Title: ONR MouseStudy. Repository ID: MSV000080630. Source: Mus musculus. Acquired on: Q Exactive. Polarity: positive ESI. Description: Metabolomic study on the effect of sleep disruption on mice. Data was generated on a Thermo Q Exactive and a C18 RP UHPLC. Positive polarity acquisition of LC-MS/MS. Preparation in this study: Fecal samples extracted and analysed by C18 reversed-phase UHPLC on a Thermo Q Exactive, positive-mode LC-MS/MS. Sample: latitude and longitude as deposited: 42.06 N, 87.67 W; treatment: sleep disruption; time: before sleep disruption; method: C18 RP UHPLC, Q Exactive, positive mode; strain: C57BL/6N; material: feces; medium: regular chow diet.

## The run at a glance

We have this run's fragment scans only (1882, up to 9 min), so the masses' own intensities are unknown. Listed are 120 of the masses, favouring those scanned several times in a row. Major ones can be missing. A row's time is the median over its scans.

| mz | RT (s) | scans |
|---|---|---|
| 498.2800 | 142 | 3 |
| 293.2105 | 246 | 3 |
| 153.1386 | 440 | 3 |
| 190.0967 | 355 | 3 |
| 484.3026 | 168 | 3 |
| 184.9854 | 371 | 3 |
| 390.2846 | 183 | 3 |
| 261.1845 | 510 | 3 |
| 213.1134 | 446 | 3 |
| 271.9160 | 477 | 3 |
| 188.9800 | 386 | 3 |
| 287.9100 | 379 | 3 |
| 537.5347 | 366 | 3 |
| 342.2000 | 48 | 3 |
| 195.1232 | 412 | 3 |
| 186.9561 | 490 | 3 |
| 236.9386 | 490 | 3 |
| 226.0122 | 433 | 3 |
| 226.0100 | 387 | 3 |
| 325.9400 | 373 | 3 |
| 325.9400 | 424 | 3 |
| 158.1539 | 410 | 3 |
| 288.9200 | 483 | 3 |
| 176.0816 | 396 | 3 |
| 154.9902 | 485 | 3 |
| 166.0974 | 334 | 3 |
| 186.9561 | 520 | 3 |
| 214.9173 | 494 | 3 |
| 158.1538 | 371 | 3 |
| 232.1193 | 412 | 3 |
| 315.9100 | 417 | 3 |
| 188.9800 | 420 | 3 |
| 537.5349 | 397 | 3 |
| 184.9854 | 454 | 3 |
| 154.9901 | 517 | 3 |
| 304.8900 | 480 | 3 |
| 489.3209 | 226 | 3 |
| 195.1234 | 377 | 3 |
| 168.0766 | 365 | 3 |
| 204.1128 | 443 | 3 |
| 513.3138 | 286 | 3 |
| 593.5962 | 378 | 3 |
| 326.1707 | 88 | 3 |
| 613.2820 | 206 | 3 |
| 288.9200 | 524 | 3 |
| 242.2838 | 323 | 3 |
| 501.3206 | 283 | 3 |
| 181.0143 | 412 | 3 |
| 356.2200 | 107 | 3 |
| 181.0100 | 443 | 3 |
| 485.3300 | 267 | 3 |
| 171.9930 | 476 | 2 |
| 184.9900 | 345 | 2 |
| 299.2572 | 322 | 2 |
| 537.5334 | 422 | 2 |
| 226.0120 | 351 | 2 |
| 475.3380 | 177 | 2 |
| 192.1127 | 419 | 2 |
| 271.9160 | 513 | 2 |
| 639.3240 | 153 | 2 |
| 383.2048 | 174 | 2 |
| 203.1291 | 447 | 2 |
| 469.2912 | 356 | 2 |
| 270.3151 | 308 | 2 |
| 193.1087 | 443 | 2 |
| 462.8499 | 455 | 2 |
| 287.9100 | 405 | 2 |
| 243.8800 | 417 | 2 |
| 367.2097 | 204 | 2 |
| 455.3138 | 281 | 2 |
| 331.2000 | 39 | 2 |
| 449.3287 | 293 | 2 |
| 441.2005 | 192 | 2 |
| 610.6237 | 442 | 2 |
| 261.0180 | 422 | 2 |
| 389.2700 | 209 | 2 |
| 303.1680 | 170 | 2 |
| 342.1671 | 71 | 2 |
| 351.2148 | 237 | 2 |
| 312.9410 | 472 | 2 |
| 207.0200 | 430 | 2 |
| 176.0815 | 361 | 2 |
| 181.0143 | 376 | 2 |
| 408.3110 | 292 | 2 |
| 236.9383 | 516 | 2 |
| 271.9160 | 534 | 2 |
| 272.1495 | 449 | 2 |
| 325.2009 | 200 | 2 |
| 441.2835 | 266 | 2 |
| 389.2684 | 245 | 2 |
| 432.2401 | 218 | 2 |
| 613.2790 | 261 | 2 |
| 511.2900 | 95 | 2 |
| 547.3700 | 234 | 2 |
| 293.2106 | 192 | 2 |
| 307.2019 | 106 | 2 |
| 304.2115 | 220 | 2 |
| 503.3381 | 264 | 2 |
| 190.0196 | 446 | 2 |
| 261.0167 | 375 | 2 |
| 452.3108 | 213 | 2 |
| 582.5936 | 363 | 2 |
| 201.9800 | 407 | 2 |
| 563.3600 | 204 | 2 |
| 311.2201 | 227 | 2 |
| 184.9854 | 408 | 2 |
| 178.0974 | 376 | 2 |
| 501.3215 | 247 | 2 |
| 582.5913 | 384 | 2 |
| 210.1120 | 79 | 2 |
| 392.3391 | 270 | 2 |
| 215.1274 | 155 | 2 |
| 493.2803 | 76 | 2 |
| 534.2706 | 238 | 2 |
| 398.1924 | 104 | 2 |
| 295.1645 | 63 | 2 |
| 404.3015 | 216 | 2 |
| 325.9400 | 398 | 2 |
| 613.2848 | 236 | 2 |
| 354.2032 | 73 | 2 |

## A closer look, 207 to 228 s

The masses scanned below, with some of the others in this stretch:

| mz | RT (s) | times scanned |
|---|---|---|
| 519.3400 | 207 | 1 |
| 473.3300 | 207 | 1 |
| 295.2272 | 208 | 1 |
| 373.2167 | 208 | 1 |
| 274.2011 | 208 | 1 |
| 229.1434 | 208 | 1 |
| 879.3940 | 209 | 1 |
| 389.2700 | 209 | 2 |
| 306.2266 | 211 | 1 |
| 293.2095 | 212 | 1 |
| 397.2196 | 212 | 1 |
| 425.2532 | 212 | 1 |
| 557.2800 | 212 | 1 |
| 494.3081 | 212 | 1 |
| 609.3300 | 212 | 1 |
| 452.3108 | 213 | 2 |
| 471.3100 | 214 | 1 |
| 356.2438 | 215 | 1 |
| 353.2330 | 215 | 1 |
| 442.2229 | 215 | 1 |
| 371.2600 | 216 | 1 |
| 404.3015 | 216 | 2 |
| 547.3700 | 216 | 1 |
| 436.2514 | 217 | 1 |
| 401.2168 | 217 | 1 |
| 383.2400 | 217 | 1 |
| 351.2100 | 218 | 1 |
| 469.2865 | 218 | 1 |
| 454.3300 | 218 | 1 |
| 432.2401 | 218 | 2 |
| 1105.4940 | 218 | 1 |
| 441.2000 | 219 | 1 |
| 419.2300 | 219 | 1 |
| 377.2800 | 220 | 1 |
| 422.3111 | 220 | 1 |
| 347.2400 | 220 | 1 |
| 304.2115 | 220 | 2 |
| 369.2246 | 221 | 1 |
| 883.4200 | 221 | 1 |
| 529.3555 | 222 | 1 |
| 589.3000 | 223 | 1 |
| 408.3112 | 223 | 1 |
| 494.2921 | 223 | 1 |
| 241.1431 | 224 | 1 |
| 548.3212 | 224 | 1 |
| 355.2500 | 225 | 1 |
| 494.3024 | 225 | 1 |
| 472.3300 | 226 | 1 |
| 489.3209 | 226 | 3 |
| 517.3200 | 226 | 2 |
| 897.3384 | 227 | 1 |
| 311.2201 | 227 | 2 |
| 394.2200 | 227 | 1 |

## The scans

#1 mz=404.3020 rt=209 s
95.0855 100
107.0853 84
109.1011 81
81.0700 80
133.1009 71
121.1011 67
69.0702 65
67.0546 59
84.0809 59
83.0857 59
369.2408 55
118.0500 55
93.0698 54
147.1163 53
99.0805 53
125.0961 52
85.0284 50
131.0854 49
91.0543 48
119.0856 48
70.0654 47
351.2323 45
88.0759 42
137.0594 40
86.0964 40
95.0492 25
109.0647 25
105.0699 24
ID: Ion formula probably C21H42NO6+.
Peak formulas, by exact mass:
147.1163 C11H15+
137.0594 C8H9O2+
133.1009 C10H13+
131.0854 C10H11+
125.0961 C8H13O+
119.0856 C9H11+
109.1011 C8H13+
109.0647 C7H9O+
107.0853 C8H11+
105.0699 C8H9+
99.0805 C6H11O+
95.0855 C7H11+
95.0492 C6H7O+
93.0698 C7H9+
91.0543 C7H7+
85.0284 C4H5O2+
83.0857 C6H11+
81.0700 C6H9+
69.0702 C5H9+
67.0546 C5H7+

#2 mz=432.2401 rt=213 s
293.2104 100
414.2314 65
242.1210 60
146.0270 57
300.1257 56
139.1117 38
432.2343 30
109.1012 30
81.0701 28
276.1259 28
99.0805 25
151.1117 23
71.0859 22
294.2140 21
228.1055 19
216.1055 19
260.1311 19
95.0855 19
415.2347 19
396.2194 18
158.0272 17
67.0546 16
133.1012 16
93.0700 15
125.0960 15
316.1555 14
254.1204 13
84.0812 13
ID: Likely formula C21H37NO6S ([M+H]+, ion C21H38NO6S+).
Peak formulas, by exact mass:
414.2314 C21H36NO5S+ (H2O lost)
396.2194 C21H34NO4S+ (2 H2O lost)
316.1555 C15H26NO4S+ (C6H12O2 lost)
300.1257 C14H22NO4S+ (C7H16O2 lost)
293.2104 C18H29O3+ (C3H9NO3S lost)
276.1259 C12H22NO4S+ (C9H16O2 lost)
260.1311 C12H22NO3S+ (C9H16O3 lost)
254.1204 C13H20NO2S+ (C8H18O4 lost)
242.1210 C12H20NO2S+ (C9H18O4 lost)
228.1055 C11H18NO2S+
216.1055 C10H18NO2S+
158.0272 C6H8NO2S+
151.1117 C10H15O+
146.0270 C5H8NO2S+
139.1117 C9H15O+
133.1012 C10H13+
125.0960 C8H13O+
109.1012 C8H13+
99.0805 C6H11O+
95.0855 C7H11+
93.0700 C7H9+
84.0812 C5H10N+
81.0701 C6H9+
71.0859 C5H11+
67.0546 C5H7+

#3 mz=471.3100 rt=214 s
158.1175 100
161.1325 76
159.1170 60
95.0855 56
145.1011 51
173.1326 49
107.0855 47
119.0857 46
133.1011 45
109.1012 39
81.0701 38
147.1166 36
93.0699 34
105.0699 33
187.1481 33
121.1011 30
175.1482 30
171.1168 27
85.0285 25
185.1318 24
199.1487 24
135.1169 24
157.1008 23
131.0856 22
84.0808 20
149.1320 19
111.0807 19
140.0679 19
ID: Fragments with one fitting formula: 173.1326 C13H17+, 171.1168 C13H15+, 161.1325 C12H17+, 159.1170 C12H15+, 147.1166 C11H15+, 145.1011 C11H13+, 135.1169 C10H15+, 133.1011 C10H13+, 131.0856 C10H11+, 119.0857 C9H11+, 109.1012 C8H13+, 107.0855 C8H11+, 105.0699 C8H9+, 95.0855 C7H11+, 93.0699 C7H9+, 85.0285 C4H5O2+, 84.0808 C5H10N+, 81.0701 C6H9+.

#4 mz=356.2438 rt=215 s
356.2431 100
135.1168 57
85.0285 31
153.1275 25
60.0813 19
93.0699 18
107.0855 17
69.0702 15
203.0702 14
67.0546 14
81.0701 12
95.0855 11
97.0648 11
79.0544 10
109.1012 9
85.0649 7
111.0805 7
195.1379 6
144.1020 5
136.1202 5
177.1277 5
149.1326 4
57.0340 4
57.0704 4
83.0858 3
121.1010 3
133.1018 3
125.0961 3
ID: [M+H]+ of CAR 12:2;O, C19H33NO5 (rule-based lipid annotation).
Peak formulas, by exact mass:
356.2431 precursor
195.1379 C12H19O2+ (C7H15NO3 lost)
177.1277 C12H17O+ (C7H17NO4 lost)
153.1275 C10H17O+
149.1326 C11H17+
144.1020 C7H14NO2+
135.1168 C10H15+
133.1018 C10H13+
125.0961 C8H13O+
111.0805 C7H11O+
109.1012 C8H13+
107.0855 C8H11+
97.0648 C6H9O+
95.0855 C7H11+
93.0699 C7H9+
85.0649 C5H9O+
85.0285 C4H5O2+
83.0858 C6H11+
81.0701 C6H9+
79.0544 C6H7+
69.0702 C5H9+
67.0546 C5H7+
60.0813 C3H10N+
57.0704 C4H9+
57.0340 C3H5O+

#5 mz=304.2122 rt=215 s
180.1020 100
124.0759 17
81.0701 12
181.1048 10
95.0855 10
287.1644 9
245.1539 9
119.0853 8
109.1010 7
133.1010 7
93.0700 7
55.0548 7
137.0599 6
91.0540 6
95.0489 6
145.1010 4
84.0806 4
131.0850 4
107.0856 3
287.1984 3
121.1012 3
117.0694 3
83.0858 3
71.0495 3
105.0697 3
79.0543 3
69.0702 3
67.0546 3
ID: Fragments with one fitting formula: 109.1010 C8H13+, 95.0855 C7H11+, 93.0700 C7H9+, 91.0540 C7H7+, 81.0701 C6H9+, 55.0548 C4H7+.

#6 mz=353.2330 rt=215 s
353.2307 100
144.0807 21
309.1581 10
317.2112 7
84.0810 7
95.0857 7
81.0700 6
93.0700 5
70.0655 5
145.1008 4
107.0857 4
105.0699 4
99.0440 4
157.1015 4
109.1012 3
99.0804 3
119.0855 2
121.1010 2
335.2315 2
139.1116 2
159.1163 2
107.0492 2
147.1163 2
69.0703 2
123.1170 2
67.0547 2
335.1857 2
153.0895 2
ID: Mass differences fit 2 H2O to 317.2112. Fragments with one fitting formula: 157.1015 C12H13+, 144.0807 C10H10N+, 123.1170 C9H15+, 119.0855 C9H11+, 109.1012 C8H13+, 107.0857 C8H11+, 105.0699 C8H9+, 95.0857 C7H11+, 93.0700 C7H9+, 84.0810 C5H10N+, 81.0700 C6H9+, 70.0655 C4H8N+, 69.0703 C5H9+, 67.0547 C5H7+.

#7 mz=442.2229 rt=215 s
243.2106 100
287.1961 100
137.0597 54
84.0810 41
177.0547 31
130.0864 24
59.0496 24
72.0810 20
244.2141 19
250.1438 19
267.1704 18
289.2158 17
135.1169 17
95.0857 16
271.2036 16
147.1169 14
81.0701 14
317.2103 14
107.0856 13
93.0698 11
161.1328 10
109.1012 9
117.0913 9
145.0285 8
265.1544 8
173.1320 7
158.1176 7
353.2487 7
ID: Fragments with one fitting formula: 161.1328 C12H17+, 147.1169 C11H15+, 135.1169 C10H15+, 109.1012 C8H13+, 107.0856 C8H11+, 95.0857 C7H11+, 93.0698 C7H9+, 84.0810 C5H10N+, 81.0701 C6H9+, 72.0810 C4H10N+, 59.0496 C3H7O+.

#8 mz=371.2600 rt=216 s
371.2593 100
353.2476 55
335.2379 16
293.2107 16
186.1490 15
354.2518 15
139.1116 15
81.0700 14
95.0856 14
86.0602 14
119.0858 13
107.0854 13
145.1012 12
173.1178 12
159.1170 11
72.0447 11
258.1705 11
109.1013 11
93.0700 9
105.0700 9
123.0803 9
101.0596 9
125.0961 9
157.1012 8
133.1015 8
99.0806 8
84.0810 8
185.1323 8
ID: Mass differences fit H2O to 353.2476, 2 H2O to 335.2379. Fragments with one fitting formula: 159.1170 C12H15+, 157.1012 C12H13+, 145.1012 C11H13+, 133.1015 C10H13+, 119.0858 C9H11+, 109.1013 C8H13+, 107.0854 C8H11+, 105.0700 C8H9+, 95.0856 C7H11+, 93.0700 C7H9+, 86.0602 C4H8NO+, 84.0810 C5H10N+, 81.0700 C6H9+, 72.0447 C3H6NO+.

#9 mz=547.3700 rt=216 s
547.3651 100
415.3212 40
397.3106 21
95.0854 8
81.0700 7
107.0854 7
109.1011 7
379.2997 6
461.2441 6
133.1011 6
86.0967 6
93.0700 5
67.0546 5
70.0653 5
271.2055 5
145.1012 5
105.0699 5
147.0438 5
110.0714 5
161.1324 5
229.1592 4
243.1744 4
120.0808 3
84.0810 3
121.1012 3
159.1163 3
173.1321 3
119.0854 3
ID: Fragments with one fitting formula: 161.1324 C12H17+, 145.1012 C11H13+, 133.1011 C10H13+, 120.0808 C8H10N+, 119.0854 C9H11+, 109.1011 C8H13+, 107.0854 C8H11+, 105.0699 C8H9+, 95.0854 C7H11+, 93.0700 C7H9+, 86.0967 C5H12N+, 84.0810 C5H10N+, 81.0700 C6H9+, 70.0653 C4H8N+, 67.0546 C5H7+.

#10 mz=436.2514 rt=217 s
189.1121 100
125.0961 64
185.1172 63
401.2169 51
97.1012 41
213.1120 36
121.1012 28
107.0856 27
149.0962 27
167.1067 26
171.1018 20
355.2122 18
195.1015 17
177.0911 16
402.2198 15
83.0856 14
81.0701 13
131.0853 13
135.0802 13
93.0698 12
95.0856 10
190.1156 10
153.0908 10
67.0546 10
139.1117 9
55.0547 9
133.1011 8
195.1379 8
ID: Likely formula C20H34O9 ([M+NH4]+, ion C20H38NO9+).
Peak formulas, by exact mass:
401.2169 C20H33O8+ (H2O + NH3 lost)
355.2122 C19H31O6+
213.1120 C11H17O4+
195.1379 C12H19O2+
195.1015 C11H15O3+
189.1121 C9H17O4+
185.1172 C10H17O3+
177.0911 C11H13O2+
171.1018 C9H15O3+
167.1067 C10H15O2+
153.0908 C9H13O2+
149.0962 C10H13O+
139.1117 C9H15O+
135.0802 C9H11O+
133.1011 C10H13+
131.0853 C10H11+
125.0961 C8H13O+
107.0856 C8H11+
97.1012 C7H13+
95.0856 C7H11+
93.0698 C7H9+
83.0856 C6H11+
81.0701 C6H9+
67.0546 C5H7+
55.0547 C4H7+

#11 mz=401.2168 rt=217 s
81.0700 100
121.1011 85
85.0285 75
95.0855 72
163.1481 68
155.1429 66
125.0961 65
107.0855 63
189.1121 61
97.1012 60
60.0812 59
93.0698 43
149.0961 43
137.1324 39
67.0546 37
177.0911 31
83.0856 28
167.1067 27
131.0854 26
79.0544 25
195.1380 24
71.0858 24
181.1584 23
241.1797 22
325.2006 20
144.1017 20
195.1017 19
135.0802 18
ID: Appears at about the same time as scan 10, and together they fit one molecule, C20H34O9, as [M+NH4]+ there and [M+H-H2O]+ here. So this ion is probably C20H33O8+.
Peak formulas, by exact mass:
325.2006 C18H29O5+ (C2H4O3 lost)
241.1797 C14H25O3+ (C6H8O5 lost)
195.1380 C12H19O2+
195.1017 C11H15O3+
189.1121 C9H17O4+
181.1584 C12H21O+
177.0911 C11H13O2+
167.1067 C10H15O2+
163.1481 C12H19+
155.1429 C10H19O+
149.0961 C10H13O+
137.1324 C10H17+
135.0802 C9H11O+
131.0854 C10H11+
125.0961 C8H13O+
107.0855 C8H11+
97.1012 C7H13+
95.0855 C7H11+
93.0698 C7H9+
85.0285 C4H5O2+
83.0856 C6H11+
81.0700 C6H9+
79.0544 C6H7+
71.0858 C5H11+
67.0546 C5H7+

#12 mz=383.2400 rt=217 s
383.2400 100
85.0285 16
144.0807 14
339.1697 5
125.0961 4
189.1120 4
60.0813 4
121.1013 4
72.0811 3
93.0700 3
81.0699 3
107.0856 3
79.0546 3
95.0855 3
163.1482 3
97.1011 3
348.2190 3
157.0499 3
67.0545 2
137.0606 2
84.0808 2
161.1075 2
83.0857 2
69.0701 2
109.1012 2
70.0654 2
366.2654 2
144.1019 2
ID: Ion formula probably C17H31N6O4+. This spectrum alone may not be enough to confirm it.
Peak formulas, by exact mass:
383.2400 precursor
163.1482 C12H19+
161.1075 C10H13N2+
144.1019 C7H14NO2+
144.0807 C10H10N+
137.0606 C8H9O2+
125.0961 C8H13O+
109.1012 C8H13+
107.0856 C8H11+
97.1011 C7H13+
95.0855 C7H11+
93.0700 C7H9+
85.0285 C4H5O2+
84.0808 C5H10N+
83.0857 C6H11+
81.0699 C6H9+
79.0546 C6H7+
72.0811 C4H10N+
70.0654 C4H8N+
69.0701 C5H9+
67.0545 C5H7+
60.0813 C3H10N+

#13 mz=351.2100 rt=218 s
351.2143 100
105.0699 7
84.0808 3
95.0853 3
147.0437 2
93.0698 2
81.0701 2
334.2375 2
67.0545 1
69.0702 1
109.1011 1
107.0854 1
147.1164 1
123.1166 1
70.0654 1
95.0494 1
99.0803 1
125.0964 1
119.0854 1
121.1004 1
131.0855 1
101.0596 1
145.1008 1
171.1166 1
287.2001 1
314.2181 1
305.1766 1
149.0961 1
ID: Candidate ion formulas, none certain: C19H31N2O2S+ 0.20. Fragments with one fitting formula: 131.0855 C10H11+, 123.1166 C9H15+, 119.0854 C9H11+, 109.1011 C8H13+, 107.0854 C8H11+, 105.0699 C8H9+, 95.0853 C7H11+, 93.0698 C7H9+, 84.0808 C5H10N+, 81.0701 C6H9+, 70.0654 C4H8N+, 69.0702 C5H9+, 67.0545 C5H7+.

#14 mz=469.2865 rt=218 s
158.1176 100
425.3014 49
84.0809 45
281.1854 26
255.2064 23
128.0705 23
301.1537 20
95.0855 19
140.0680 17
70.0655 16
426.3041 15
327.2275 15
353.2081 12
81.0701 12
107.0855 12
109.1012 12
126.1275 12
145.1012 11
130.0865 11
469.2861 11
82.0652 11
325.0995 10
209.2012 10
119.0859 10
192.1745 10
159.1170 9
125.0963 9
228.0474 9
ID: Fragments with one fitting formula: 159.1170 C12H15+, 145.1012 C11H13+, 126.1275 C8H16N+, 119.0859 C9H11+, 109.1012 C8H13+, 107.0855 C8H11+, 95.0855 C7H11+, 84.0809 C5H10N+, 82.0652 C5H8N+, 81.0701 C6H9+, 70.0655 C4H8N+.

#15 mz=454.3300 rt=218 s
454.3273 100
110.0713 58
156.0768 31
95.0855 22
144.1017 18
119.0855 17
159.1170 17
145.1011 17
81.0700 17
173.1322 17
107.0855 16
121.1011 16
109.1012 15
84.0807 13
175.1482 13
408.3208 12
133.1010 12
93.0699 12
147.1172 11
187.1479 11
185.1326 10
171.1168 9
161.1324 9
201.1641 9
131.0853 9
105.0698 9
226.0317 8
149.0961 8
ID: Level 4: C29H44NO3+.
Peak formulas, by exact mass:
454.3273 precursor
201.1641 C15H21+
187.1479 C14H19+
185.1326 C14H17+
175.1482 C13H19+
173.1322 C13H17+
171.1168 C13H15+
161.1324 C12H17+
159.1170 C12H15+
149.0961 C10H13O+
147.1172 C11H15+
145.1011 C11H13+
144.1017 C7H14NO2+
133.1010 C10H13+
131.0853 C10H11+
119.0855 C9H11+
109.1012 C8H13+
107.0855 C8H11+
105.0698 C8H9+
95.0855 C7H11+
93.0699 C7H9+
84.0807 C5H10N+
81.0700 C6H9+

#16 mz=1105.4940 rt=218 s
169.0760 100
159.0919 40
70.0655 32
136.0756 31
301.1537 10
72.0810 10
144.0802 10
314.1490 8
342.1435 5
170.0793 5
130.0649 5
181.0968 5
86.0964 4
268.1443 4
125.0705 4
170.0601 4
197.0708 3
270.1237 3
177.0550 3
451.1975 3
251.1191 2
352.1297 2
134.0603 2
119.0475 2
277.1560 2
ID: Fragments with one fitting formula: 72.0810 C4H10N+, 70.0655 C4H8N+.

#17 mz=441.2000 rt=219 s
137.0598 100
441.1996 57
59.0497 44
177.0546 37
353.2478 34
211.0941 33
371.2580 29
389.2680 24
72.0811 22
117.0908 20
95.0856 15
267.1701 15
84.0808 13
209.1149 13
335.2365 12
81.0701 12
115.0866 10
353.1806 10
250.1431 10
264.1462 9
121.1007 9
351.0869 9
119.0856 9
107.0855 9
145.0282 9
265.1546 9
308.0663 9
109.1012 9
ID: Fragments with one fitting formula: 119.0856 C9H11+, 115.0866 C5H11N2O+, 109.1012 C8H13+, 107.0855 C8H11+, 95.0856 C7H11+, 84.0808 C5H10N+, 81.0701 C6H9+, 72.0811 C4H10N+, 59.0497 C3H7O+.

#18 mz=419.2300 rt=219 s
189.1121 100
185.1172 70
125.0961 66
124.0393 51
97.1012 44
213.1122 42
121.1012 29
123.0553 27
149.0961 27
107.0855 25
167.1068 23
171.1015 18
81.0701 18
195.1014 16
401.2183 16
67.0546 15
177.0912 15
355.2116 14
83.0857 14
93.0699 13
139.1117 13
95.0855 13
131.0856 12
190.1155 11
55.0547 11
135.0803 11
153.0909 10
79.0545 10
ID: Candidate ion formulas, none certain: C21H31N4O5+ 0.17. Mass differences fit H2O to 401.2183. Fragments with one fitting formula: 131.0856 C10H11+, 107.0855 C8H11+, 97.1012 C7H13+, 95.0855 C7H11+, 93.0699 C7H9+, 83.0857 C6H11+, 81.0701 C6H9+, 79.0545 C6H7+, 67.0546 C5H7+, 55.0547 C4H7+.

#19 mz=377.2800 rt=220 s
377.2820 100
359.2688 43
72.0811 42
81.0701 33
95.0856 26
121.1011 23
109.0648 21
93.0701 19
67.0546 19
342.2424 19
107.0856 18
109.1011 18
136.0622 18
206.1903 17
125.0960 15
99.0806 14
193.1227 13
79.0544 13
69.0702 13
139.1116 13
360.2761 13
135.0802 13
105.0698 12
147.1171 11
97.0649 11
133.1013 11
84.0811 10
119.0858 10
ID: Ion formula probably C22H37N2O3+.
Peak formulas, by exact mass:
377.2820 precursor
359.2688 C22H35N2O2+ (H2O lost)
342.2424 C22H32NO2+ (H2O + NH3 lost)
206.1903 C14H24N+ (C8H13NO3 lost)
193.1227 C12H17O2+ (C10H20N2O lost)
147.1171 C11H15+
139.1116 C9H15O+
135.0802 C9H11O+
133.1013 C10H13+
125.0960 C8H13O+
119.0858 C9H11+
109.1011 C8H13+
109.0648 C7H9O+
107.0856 C8H11+
105.0698 C8H9+
99.0806 C6H11O+
97.0649 C6H9O+
95.0856 C7H11+
93.0701 C7H9+
84.0811 C5H10N+
81.0701 C6H9+
79.0544 C6H7+
72.0811 C4H10N+
69.0702 C5H9+
67.0546 C5H7+

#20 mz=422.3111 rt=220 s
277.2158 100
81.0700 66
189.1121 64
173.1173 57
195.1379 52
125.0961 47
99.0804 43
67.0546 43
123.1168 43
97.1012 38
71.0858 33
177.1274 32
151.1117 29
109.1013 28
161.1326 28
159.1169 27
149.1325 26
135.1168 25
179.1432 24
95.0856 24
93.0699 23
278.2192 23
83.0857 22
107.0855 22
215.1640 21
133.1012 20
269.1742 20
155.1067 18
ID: Probably MG 18:1;O3, C21H40O7, as [M+NH4]+.
Peak formulas, by exact mass:
277.2158 C18H29O2+
215.1640 C12H23O3+
195.1379 C12H19O2+
189.1121 C9H17O4+
179.1432 C12H19O+
177.1274 C12H17O+
173.1173 C9H17O3+
161.1326 C12H17+
159.1169 C12H15+
155.1067 C9H15O2+
151.1117 C10H15O+
149.1325 C11H17+
135.1168 C10H15+
133.1012 C10H13+
125.0961 C8H13O+
123.1168 C9H15+
109.1013 C8H13+
107.0855 C8H11+
99.0804 C6H11O+
97.1012 C7H13+
95.0856 C7H11+
93.0699 C7H9+
83.0857 C6H11+
81.0700 C6H9+
71.0858 C5H11+
67.0546 C5H7+

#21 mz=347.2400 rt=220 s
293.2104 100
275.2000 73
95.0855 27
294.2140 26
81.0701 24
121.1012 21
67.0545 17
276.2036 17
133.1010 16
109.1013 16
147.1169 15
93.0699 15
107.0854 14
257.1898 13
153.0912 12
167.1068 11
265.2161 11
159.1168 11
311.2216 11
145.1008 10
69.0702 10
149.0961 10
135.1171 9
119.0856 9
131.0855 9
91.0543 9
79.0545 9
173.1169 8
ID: Likely formula C18H34O6 ([M+H]+, ion C18H35O6+). Class: Fatty Acyls.
Peak formulas, by exact mass:
311.2216 C18H31O4+ (2 H2O lost)
293.2104 C18H29O3+ (3 H2O lost)
275.2000 C18H27O2+
265.2161 C17H29O2+
257.1898 C18H25O+
173.1169 C9H17O3+ (C9H18O3 lost)
167.1068 C10H15O2+
159.1168 C12H15+
153.0912 C9H13O2+
149.0961 C10H13O+
147.1169 C11H15+
145.1008 C11H13+
135.1171 C10H15+
133.1010 C10H13+
131.0855 C10H11+
119.0856 C9H11+
109.1013 C8H13+
107.0854 C8H11+
95.0855 C7H11+
93.0699 C7H9+
91.0543 C7H7+
81.0701 C6H9+
79.0545 C6H7+
69.0702 C5H9+
67.0545 C5H7+

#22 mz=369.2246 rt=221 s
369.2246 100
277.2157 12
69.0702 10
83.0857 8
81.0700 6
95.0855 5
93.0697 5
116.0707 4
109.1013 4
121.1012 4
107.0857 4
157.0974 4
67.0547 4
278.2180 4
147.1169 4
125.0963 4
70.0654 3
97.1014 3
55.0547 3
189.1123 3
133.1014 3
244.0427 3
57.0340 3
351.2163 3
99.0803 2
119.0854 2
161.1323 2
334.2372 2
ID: Appears at about the same time as scan 21, and together they fit one molecule, C18H34O6, as [M+H]+ there and [M+Na]+ here. Without that clue: Mass differences fit H2O to 351.2163. Fragments with one fitting formula: 161.1323 C12H17+, 147.1169 C11H15+, 133.1014 C10H13+, 119.0854 C9H11+, 116.0707 C5H10NO2+, 109.1013 C8H13+, 107.0857 C8H11+, 97.1014 C7H13+, 95.0855 C7H11+, 93.0697 C7H9+, 83.0857 C6H11+, 81.0700 C6H9+, 70.0654 C4H8N+, 69.0702 C5H9+, 67.0547 C5H7+, 57.0340 C3H5O+, 55.0547 C4H7+.

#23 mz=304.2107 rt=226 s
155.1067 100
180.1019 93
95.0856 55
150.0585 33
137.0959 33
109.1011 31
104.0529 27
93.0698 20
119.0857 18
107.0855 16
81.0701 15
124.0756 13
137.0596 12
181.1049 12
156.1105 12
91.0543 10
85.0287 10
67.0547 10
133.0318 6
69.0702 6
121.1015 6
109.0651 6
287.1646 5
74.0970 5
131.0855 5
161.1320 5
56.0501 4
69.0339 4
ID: Candidate ion formulas, none certain: C15H30NO5+ 0.11. Fragments with one fitting formula: 119.0857 C9H11+, 109.1011 C8H13+, 107.0855 C8H11+, 95.0856 C7H11+, 93.0698 C7H9+, 91.0543 C7H7+, 85.0287 C4H5O2+, 81.0701 C6H9+, 69.0702 C5H9+, 67.0547 C5H7+.

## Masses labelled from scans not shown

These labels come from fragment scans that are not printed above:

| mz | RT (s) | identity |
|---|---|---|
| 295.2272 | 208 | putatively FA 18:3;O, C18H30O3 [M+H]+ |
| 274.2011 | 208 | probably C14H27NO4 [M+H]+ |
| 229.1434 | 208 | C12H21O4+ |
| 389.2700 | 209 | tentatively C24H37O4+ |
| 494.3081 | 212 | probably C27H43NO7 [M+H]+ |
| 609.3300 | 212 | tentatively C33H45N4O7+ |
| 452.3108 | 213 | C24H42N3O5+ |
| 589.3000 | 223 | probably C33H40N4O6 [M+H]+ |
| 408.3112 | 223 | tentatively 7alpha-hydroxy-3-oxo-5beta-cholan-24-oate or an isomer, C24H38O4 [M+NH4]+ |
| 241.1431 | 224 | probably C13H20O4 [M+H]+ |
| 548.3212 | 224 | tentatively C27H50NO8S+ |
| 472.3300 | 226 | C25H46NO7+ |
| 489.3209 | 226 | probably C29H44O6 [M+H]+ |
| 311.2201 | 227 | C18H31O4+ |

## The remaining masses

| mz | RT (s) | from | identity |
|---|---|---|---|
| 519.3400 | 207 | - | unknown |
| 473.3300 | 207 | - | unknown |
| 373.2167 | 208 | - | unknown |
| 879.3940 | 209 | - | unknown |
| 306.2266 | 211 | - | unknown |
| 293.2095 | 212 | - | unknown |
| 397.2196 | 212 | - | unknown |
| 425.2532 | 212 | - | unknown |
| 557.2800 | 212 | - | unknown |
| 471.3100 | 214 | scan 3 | unknown |
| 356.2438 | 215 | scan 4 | CAR 12:2;O, C19H33NO5 [M+H]+ |
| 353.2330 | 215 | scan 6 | unknown |
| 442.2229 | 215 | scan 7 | unknown |
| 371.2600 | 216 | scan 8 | unknown |
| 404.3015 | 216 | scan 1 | tentatively C21H42NO6+ |
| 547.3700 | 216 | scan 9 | unknown |
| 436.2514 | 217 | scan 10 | probably C20H34O9 [M+NH4]+ |
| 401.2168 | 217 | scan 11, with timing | probably [M+H-H2O]+ of the molecule that gives 436.2514 (C20H34O9) |
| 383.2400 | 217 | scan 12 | tentatively C17H31N6O4+ |
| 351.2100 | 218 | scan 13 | unknown |
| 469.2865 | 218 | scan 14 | unknown |
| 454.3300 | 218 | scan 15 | C29H44NO3+ |
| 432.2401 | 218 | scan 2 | probably C21H37NO6S [M+H]+ |
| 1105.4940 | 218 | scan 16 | unknown |
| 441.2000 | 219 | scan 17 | unknown |
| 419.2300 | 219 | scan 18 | unknown |
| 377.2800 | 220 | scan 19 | tentatively C22H37N2O3+ |
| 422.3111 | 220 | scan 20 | likely MG 18:1;O3, C21H40O7 [M+NH4]+ |
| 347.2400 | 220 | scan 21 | probably C18H34O6 [M+H]+ |
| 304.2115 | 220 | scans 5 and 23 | unknown |
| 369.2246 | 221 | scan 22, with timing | probably [M+Na]+ of the molecule that gives 347.2400 (C18H34O6) |
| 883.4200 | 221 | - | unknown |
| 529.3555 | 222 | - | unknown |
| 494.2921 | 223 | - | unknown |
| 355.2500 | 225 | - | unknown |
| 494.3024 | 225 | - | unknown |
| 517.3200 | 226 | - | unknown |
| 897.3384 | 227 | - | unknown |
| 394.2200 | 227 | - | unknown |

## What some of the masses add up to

- At 217 s, 2 masses probably come from one molecule, C20H34O9: 436.2514 [M+NH4]+ and 401.2168 [M+H-H2O]+.
- At 220 s, 2 masses probably come from one molecule, C18H34O6: 347.2400 [M+H]+ and 369.2246 [M+Na]+.